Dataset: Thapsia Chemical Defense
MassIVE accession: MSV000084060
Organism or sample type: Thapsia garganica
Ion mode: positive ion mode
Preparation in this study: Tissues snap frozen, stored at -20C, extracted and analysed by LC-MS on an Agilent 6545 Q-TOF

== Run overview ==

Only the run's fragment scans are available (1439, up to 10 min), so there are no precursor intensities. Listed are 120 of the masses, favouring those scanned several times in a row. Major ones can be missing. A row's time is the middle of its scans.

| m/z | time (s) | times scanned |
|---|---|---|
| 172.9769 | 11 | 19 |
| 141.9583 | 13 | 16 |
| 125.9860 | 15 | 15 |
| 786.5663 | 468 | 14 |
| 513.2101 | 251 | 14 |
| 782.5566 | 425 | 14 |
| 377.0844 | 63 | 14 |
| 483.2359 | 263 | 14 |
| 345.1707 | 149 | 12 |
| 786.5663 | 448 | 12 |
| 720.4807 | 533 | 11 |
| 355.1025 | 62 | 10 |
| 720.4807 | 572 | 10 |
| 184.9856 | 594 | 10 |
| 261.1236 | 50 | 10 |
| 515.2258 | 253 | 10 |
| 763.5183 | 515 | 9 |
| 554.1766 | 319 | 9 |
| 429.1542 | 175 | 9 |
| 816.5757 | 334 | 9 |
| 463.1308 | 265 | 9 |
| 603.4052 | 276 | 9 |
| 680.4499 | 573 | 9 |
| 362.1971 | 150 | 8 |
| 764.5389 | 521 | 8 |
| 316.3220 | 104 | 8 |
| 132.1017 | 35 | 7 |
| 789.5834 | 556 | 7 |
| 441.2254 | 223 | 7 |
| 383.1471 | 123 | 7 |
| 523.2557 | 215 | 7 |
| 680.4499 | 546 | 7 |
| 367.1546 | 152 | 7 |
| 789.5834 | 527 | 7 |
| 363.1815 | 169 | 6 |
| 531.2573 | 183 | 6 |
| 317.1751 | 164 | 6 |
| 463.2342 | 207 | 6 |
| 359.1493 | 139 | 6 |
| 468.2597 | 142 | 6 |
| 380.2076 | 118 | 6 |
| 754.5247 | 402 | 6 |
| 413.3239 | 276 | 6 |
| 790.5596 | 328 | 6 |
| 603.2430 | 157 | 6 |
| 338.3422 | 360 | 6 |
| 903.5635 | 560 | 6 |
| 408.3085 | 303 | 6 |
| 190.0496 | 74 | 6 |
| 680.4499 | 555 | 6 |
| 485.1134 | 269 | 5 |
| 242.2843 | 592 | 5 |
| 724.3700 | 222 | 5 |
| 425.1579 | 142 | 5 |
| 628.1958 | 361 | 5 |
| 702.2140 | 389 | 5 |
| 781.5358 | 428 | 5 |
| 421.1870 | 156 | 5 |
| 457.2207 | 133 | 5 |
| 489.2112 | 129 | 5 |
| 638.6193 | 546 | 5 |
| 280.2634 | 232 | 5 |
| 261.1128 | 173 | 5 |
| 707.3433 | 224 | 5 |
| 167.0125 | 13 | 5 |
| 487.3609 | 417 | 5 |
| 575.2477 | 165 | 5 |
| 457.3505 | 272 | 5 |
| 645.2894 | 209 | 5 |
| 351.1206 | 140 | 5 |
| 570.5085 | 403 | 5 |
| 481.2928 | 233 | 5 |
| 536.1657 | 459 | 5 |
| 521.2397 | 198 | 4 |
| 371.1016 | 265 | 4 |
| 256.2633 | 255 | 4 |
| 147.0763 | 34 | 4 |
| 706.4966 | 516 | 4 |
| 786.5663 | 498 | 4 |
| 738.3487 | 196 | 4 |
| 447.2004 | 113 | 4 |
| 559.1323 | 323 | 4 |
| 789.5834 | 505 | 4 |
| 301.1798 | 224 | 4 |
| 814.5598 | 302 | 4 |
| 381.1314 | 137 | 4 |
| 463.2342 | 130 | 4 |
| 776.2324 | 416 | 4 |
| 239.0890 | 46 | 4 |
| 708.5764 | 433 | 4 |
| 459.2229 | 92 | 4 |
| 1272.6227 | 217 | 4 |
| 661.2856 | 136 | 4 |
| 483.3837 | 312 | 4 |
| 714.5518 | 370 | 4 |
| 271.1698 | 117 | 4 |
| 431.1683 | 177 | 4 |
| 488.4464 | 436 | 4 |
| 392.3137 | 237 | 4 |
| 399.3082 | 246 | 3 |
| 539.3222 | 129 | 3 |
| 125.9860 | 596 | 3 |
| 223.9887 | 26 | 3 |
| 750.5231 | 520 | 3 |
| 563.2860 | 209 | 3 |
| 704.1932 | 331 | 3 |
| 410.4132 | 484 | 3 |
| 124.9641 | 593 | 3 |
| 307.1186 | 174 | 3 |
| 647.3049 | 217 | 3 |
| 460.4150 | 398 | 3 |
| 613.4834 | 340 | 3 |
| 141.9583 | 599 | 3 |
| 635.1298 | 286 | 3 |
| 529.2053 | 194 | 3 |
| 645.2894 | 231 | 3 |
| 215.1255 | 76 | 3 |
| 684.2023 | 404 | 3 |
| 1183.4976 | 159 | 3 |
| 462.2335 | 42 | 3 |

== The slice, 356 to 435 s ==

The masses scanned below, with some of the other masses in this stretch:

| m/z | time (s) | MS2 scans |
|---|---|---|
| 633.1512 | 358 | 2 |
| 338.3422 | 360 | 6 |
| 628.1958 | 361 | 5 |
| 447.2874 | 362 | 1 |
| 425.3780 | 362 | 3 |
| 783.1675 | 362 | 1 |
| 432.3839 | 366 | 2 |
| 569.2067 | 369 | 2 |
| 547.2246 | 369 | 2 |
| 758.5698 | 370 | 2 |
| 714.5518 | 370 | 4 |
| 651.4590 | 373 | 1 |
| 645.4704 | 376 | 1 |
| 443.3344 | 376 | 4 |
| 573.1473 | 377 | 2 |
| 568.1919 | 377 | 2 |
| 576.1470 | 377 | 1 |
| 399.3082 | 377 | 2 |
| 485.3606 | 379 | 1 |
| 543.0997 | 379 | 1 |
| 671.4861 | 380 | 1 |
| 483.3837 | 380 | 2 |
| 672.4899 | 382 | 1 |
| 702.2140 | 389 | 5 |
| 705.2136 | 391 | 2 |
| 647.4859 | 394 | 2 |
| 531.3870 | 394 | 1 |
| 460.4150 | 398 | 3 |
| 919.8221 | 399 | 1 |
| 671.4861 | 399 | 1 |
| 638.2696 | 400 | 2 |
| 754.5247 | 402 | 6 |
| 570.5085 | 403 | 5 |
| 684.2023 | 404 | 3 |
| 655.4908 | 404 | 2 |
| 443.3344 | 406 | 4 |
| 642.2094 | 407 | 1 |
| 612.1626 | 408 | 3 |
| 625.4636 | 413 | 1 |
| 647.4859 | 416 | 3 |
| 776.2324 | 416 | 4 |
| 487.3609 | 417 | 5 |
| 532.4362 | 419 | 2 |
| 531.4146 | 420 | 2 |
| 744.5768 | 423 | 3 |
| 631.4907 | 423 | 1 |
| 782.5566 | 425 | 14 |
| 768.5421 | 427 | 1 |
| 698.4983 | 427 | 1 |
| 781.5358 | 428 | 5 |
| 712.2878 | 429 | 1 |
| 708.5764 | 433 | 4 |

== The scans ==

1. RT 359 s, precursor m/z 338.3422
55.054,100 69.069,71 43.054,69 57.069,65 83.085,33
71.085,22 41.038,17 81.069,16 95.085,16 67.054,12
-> Level 3: C22H43NO | [M+H]+ | FA 22:1 amide or isomer. (fatty acid amide).
Assigned peaks:
  95.085: C7H11+
  83.085: C6H11+
  81.069: C6H9+
  71.085: C5H11+
  69.069: C5H9+
  67.054: C5H7+
  57.069: C4H9+
  55.054: C4H7+
  43.054: C3H7+
  41.038: C3H5+

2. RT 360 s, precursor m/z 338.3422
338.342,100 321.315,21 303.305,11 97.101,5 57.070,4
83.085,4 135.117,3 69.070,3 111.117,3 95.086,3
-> [M+H]+ of FA 22:1 amide, C22H43NO; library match, given at the level the spectrum supports. Belongs to fatty acid amide.
Assigned peaks:
  338.342: C22H44NO+ (precursor)
  321.315: C22H41O+ (loss of NH3)
  303.305: C22H39+ (loss of H2O + NH3)
  135.117: C10H15+
  111.117: C8H15+
  97.101: C7H13+
  95.086: C7H11+
  83.085: C6H11+

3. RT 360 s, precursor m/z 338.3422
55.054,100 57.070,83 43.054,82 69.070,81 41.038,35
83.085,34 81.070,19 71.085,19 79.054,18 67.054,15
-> Composition C22H44NO+; not identified further. Likely class: Fatty Acyls.
Assigned peaks:
  83.085: C6H11+
  81.070: C6H9+
  79.054: C6H7+
  71.085: C5H11+
  69.070: C5H9+
  67.054: C5H7+
  57.070: C4H9+
  55.054: C4H7+
  43.054: C3H7+
  41.038: C3H5+

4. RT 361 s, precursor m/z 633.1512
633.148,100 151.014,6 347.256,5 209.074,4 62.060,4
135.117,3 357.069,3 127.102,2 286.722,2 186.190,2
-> By mass alone: 135.117 C10H15+, 62.060 C2H8NO+.

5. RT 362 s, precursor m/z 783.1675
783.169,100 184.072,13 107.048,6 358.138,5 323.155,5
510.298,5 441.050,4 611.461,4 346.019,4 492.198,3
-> Not annotated.

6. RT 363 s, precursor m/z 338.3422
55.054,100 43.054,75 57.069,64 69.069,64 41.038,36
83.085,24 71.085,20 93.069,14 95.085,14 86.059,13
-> Tentatively the lipid FA 22:1 amide (C22H43NO, [M+H]+).
Assigned peaks:
  95.085: C7H11+
  93.069: C7H9+
  86.059: C4H8NO+
  83.085: C6H11+
  71.085: C5H11+
  69.069: C5H9+
  57.069: C4H9+
  55.054: C4H7+
  43.054: C3H7+
  41.038: C3H5+

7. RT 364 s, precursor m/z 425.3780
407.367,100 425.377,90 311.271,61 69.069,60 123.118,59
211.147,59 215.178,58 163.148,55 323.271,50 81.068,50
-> Composition C30H49O+; not identified further.
Assigned peaks:
  425.377: C30H49O+ (precursor)
  407.367: C30H47+ (loss of H2O)
  323.271: C24H35+ (loss of C6H14O)
  311.271: C23H35+ (loss of C7H14O)
  215.178: C16H23+
  211.147: C16H19+
  163.148: C12H19+
  123.118: C9H15+

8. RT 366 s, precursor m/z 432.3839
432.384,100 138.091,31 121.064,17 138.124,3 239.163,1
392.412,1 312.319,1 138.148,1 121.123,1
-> [M+H]+ of C28H49NO2; probably N-[2-(4-hydroxyphenyl)ethyl]icosanamide, CCCCCCCCCCCCCCCCCCCC(=O)NCCc1ccc(O)cc1 or a near isomer. Likely class: Phenols.
Structure candidates for C28H49NO2 [M+H]+, most likely first:
  N-[2-(4-hydroxyphenyl)ethyl]icosanamide, CCCCCCCCCCCCCCCCCCCC(=O)NCCc1ccc(O)cc1 (22%)
  N-[2-(2-hydroxyphenyl)ethyl]icosanamide, CCCCCCCCCCCCCCCCCCCC(=O)NCCc1ccccc1O (20%)
  something else (58%)
Assigned peaks:
  432.384: C28H50NO2+ (precursor)
  138.091: C8H12NO+
  121.064: C8H9O+

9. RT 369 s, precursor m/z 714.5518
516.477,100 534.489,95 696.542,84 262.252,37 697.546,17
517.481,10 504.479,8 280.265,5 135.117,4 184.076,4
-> Tentatively the lipid HexCer 34:2;O3 (C40H75NO9, [M+H]+).
Assigned peaks:
  696.542: C40H74NO8+ (loss of H2O)
  534.489: C34H64NO3+ (loss of C6H12O6)
  516.477: C34H62NO2+ (loss of C6H14O7)
  504.479: C33H62NO2+
  262.252: C18H32N+

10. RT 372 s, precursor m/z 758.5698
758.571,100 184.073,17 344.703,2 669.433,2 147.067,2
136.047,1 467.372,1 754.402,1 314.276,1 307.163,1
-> Level 3: PC 34:2 | C42H80NO8P | [M+H]+.
Assigned peaks:
  758.571: C42H81NO8P+ (precursor)
  467.372: C28H51O5+
  184.073: C5H15NO4P+

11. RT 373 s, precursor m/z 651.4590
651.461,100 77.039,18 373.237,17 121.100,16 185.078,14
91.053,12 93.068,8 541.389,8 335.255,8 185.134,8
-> By mass alone: 121.100 C9H13+, 77.039 C6H5+.

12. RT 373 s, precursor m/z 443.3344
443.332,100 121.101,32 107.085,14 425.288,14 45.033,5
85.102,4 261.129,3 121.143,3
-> Ion C23H48NaO6+, likely [M+Na]+ of C23H48O6; structure open. Likely class: Organooxygen compounds. A better scan would help confirm this.
Structure candidates for C23H48O6 [M+Na]+, most likely first:
  CCCCCCCCCCCC(C)OCCOCCOCCOCCOCCO (in silico) (5%)
  2-[2-[2-[2-(2-tridecoxyethoxy)ethoxy]ethoxy]ethoxy]ethanol, CCCCCCCCCCCCCOCCOCCOCCOCCOCCO (5%)
  CCCCCCCCCC(CCC)OCCOCCOCCOCCOCCO (3%)
  something else (87%)
Assigned peaks:
  443.332: C23H48NaO6+ (precursor)
  261.129: C10H22NaO6+ (loss of C13H26)
  121.101: C9H13+
  107.085: C8H11+
  45.033: C2H5O+

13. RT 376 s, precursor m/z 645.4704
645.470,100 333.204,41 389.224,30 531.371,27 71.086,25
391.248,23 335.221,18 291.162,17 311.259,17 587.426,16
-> Tentative composition C37H66NaO7+.
Assigned peaks:
  645.470: C37H66NaO7+ (precursor)
  391.248: C23H35O5+
  335.221: C20H31O4+
  311.259: C19H35O3+
  71.086: C5H11+

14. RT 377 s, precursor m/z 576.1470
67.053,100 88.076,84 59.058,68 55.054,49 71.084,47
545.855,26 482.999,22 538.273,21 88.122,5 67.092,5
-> By mass alone: 88.076 C4H10NO+, 55.054 C4H7+.

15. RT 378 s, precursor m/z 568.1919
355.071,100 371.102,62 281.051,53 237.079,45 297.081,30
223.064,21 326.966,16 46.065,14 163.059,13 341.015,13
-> By mass alone: 46.065 C2H8N+.

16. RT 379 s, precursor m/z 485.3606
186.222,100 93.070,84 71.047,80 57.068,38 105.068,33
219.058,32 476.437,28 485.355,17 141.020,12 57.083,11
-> Tentative composition C29H50NaO4+. This ion alone may not settle the call.

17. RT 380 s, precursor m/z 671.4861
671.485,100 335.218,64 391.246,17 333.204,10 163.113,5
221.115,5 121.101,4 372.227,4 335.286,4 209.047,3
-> Tentative composition C39H68NaO7+. A better scan would help confirm this.
Structure candidates for C39H68O7 [M+Na]+, most likely first:
  Uvaricin, CCCCCCCCCCC(OC(C)=O)C1CCC(C2CCC(C(O)CCCCCCCCCCCCC3=CC(C)OC3=O)O2)O1 (16%)
  CCCCCCCCCCCCC(OC(C)=O)C1CCC(C(CCCCCCCCCCCCC2=CC(C)OC2=O)OC(C)=O)O1 (3%)
  CCCCCCCCCCC(OC(C)=O)C1CCC(C2CCC(C(O)CCCCCCCCCCCCC3C=C(C)OC3=O)O2)O1 (3%)
  something else (78%)
Assigned peaks:
  671.485: C39H68NaO7+ (precursor)
  335.218: C18H32NaO4+
  221.115: C11H18NaO3+
  121.101: C9H13+

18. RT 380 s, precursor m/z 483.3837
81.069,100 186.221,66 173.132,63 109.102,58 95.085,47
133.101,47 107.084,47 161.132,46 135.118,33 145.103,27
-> Composition C32H51O3+; not identified further.
Assigned peaks:
  173.132: C13H17+
  161.132: C12H17+
  133.101: C10H13+
  109.102: C8H13+
  95.085: C7H11+
  81.069: C6H9+

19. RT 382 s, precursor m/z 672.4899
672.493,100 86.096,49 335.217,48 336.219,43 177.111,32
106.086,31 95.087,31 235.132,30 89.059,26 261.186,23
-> By mass alone: 106.086 C4H12NO2+, 89.059 C4H9O2+, 86.096 C5H12N+. Possible markers: 89.059 (polyethylene glycol unit), 86.096 (leucine or isoleucine immonium).

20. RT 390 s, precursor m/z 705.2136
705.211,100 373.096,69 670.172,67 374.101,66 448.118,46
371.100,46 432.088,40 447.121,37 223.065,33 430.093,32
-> Reads as siloxane background ion. A better scan would help confirm this.

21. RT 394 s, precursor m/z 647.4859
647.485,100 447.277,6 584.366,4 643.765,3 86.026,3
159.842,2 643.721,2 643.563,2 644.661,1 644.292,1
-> Tentative composition C37H68NaO7+. A better scan would help confirm this.

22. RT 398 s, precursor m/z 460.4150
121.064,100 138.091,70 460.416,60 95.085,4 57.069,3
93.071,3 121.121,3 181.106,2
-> Level 2: N-Docosanoyltyramine | C30H53NO2 | [M+H]+ | CCCCCCCCCCCCCCCCCCCCCC(=O)NCCc1ccc(O)cc1 Chain, branch and double-bond positions are not determined. Belongs to Phenols.
Assigned peaks:
  460.416: C30H54NO2+ (precursor)
  138.091: C8H12NO+
  121.064: C8H9O+
  95.085: C7H11+

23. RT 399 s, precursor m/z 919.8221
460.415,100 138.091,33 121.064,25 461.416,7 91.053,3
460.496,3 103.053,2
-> Appears at about the same time as scan 22, and the two masses fit one molecule, C30H53NO2, as [M+H]+ there and [2M+H]+ here. So this ion is probably C60H107N2O4+.
Assigned peaks:
  461.416: C34H53+
  460.415: C30H54NO2+
  138.091: C8H12NO+
  121.064: C8H9O+

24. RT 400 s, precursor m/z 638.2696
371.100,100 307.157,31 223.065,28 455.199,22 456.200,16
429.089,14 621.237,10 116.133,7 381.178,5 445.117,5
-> Reads as siloxane background ion. A better scan would help confirm this.

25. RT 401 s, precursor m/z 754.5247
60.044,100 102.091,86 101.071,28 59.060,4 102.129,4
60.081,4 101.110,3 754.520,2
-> By mass alone: 101.071 C4H9N2O+, 60.044 C2H6NO+.

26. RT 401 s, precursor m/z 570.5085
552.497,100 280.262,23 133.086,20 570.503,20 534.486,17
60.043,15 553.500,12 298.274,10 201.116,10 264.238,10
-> Tentatively the lipid Cer 34:1;O4 (C34H67NO5, [M+H]+). A better scan would help confirm this.
Assigned peaks:
  570.503: C34H68NO5+ (precursor)
  552.497: C34H66NO4+ (loss of H2O)
  534.486: C34H64NO3+ (loss of 2 H2O)
  298.274: C18H36NO2+
  280.262: C18H34NO+
  60.043: C2H6NO+

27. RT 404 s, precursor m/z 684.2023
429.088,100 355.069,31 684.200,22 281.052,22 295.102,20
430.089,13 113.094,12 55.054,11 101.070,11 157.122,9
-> By mass alone: 101.070 C4H9N2O+, 55.054 C4H7+.

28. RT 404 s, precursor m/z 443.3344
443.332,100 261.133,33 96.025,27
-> Composition C23H48NaO6+; not identified further. A better scan would help confirm this.

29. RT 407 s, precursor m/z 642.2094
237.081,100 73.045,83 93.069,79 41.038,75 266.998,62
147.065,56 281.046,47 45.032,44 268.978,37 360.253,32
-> Reads as siloxane background ion. A better scan would help confirm this.

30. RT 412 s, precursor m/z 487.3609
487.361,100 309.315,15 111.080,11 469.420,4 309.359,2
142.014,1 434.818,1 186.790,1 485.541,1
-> Tentatively CCCCCCCCCCCCCOCCOCCOCCOCCOCCOCCO or a related isomer (C25H52O7, [M+Na]+). A better scan would help confirm this.
Assigned peaks:
  487.361: C25H52NaO7+ (precursor)
  309.315: C21H41O+
  111.080: C7H11O+

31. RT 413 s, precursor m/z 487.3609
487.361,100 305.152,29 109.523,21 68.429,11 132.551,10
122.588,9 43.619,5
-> Tentative composition C25H52NaO7+. A better scan would help confirm this.

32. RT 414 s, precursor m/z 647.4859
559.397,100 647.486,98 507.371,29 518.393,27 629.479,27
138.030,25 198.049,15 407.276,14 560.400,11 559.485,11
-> Ion C37H68NaO7+, likely [M+Na]+ of C37H68O7; structure open. This ion alone may not settle the call.
Assigned peaks:
  647.486: C37H68NaO7+ (precursor)
  559.397: C32H56NaO6+ (loss of C5H12O)

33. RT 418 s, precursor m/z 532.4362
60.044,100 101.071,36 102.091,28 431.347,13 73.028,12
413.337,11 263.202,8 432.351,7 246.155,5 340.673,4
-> By mass alone: 101.071 C4H9N2O+, 73.028 C3H5O2+, 60.044 C2H6NO+.

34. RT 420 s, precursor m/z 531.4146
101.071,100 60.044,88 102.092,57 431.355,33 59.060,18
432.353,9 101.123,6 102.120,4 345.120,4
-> Formula candidates: C32H55N2O4+ 0.55. Under C32H55N2O4+: assigned ions: 102.092 C5H12NO+, 101.071 C4H9N2O+, 60.044 C2H6NO+, 59.060 C2H7N2+.

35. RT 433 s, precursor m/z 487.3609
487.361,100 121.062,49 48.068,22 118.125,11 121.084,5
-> Tentative composition C25H52NaO7+. A better scan would help confirm this.
Structure candidates for C25H52O7 [M+Na]+, most likely first:
  CCCCCCCCCCCCCOCCOCCOCCOCCOCCOCCO (30%)
  CC(C)CCCCCCCCCCOCCOCCOCCOCCOCCOCCO (3%)
  something else (67%)

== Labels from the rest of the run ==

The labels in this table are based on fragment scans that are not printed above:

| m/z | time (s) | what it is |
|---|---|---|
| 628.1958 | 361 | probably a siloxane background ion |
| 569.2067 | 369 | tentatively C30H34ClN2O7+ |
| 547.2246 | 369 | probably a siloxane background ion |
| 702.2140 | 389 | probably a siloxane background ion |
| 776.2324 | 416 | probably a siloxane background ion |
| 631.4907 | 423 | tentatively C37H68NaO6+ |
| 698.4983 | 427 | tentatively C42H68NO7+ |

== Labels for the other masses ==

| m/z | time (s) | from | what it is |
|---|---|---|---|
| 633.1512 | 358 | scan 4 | unlabelled |
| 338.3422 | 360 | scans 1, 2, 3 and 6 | putatively FA 22:1 amide, C22H43NO [M+H]+, usually a lab contaminant |
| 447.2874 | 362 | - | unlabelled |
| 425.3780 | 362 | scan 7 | C30H49O+ |
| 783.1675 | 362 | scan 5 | unlabelled |
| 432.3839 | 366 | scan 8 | likely N-[2-(4-hydroxyphenyl)ethyl]icosanamide or an isomer, C28H49NO2 [M+H]+ |
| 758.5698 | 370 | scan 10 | PC 34:2, C42H80NO8P [M+H]+ |
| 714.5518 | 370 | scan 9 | tentatively HexCer 34:2;O3, C40H75NO9 [M+H]+ |
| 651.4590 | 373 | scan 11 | unlabelled |
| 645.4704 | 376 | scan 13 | tentatively C37H66NaO7+ |
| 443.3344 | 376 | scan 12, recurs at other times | probably C23H48O6 [M+Na]+ (perhaps background, or a peak's tail) |
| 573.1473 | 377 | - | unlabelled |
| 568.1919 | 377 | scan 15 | unlabelled |
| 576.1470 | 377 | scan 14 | unlabelled |
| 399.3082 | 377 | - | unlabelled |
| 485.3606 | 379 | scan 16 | tentatively C29H50NaO4+ |
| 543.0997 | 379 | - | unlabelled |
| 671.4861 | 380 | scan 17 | tentatively C39H68NaO7+ |
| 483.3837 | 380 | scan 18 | C32H51O3+ |
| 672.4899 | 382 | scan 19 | unlabelled |
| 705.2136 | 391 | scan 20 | probably a siloxane background ion |
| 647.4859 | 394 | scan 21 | tentatively C37H68NaO7+ |
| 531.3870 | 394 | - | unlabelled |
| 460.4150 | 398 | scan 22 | putatively N-Docosanoyltyramine or an isomer, C30H53NO2 [M+H]+ |
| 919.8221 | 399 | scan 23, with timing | probably [2M+H]+ of the molecule that gives 460.4150 (putatively N-Docosanoyltyramine or an isomer) |
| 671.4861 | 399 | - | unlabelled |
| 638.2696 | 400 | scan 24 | probably a siloxane background ion |
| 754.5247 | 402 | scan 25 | unlabelled |
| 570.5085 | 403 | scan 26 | tentatively Cer 34:1;O4, C34H67NO5 [M+H]+ |
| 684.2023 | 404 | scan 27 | unlabelled |
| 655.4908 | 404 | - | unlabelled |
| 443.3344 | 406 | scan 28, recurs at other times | probably C23H48NaO6+ (perhaps background, or a peak's tail) |
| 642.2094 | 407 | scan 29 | probably a siloxane background ion |
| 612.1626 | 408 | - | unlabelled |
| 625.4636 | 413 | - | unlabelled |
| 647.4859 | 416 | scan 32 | probably C37H68O7 [M+Na]+ |
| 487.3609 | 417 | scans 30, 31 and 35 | tentatively CCCCCCCCCCCCCOCCOCCOCCOCCOCCOCCO or an isomer, C25H52O7 [M+Na]+, usually a lab contaminant |
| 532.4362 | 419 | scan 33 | unlabelled |
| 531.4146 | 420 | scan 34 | unlabelled |
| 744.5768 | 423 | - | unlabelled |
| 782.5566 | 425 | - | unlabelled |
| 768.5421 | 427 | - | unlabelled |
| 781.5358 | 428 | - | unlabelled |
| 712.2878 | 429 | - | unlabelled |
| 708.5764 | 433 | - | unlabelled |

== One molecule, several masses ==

- At 398 s, 2 masses probably come from one molecule, putatively N-Docosanoyltyramine or an isomer (C30H53NO2): 460.4150 [M+H]+ and 919.8221 [2M+H]+.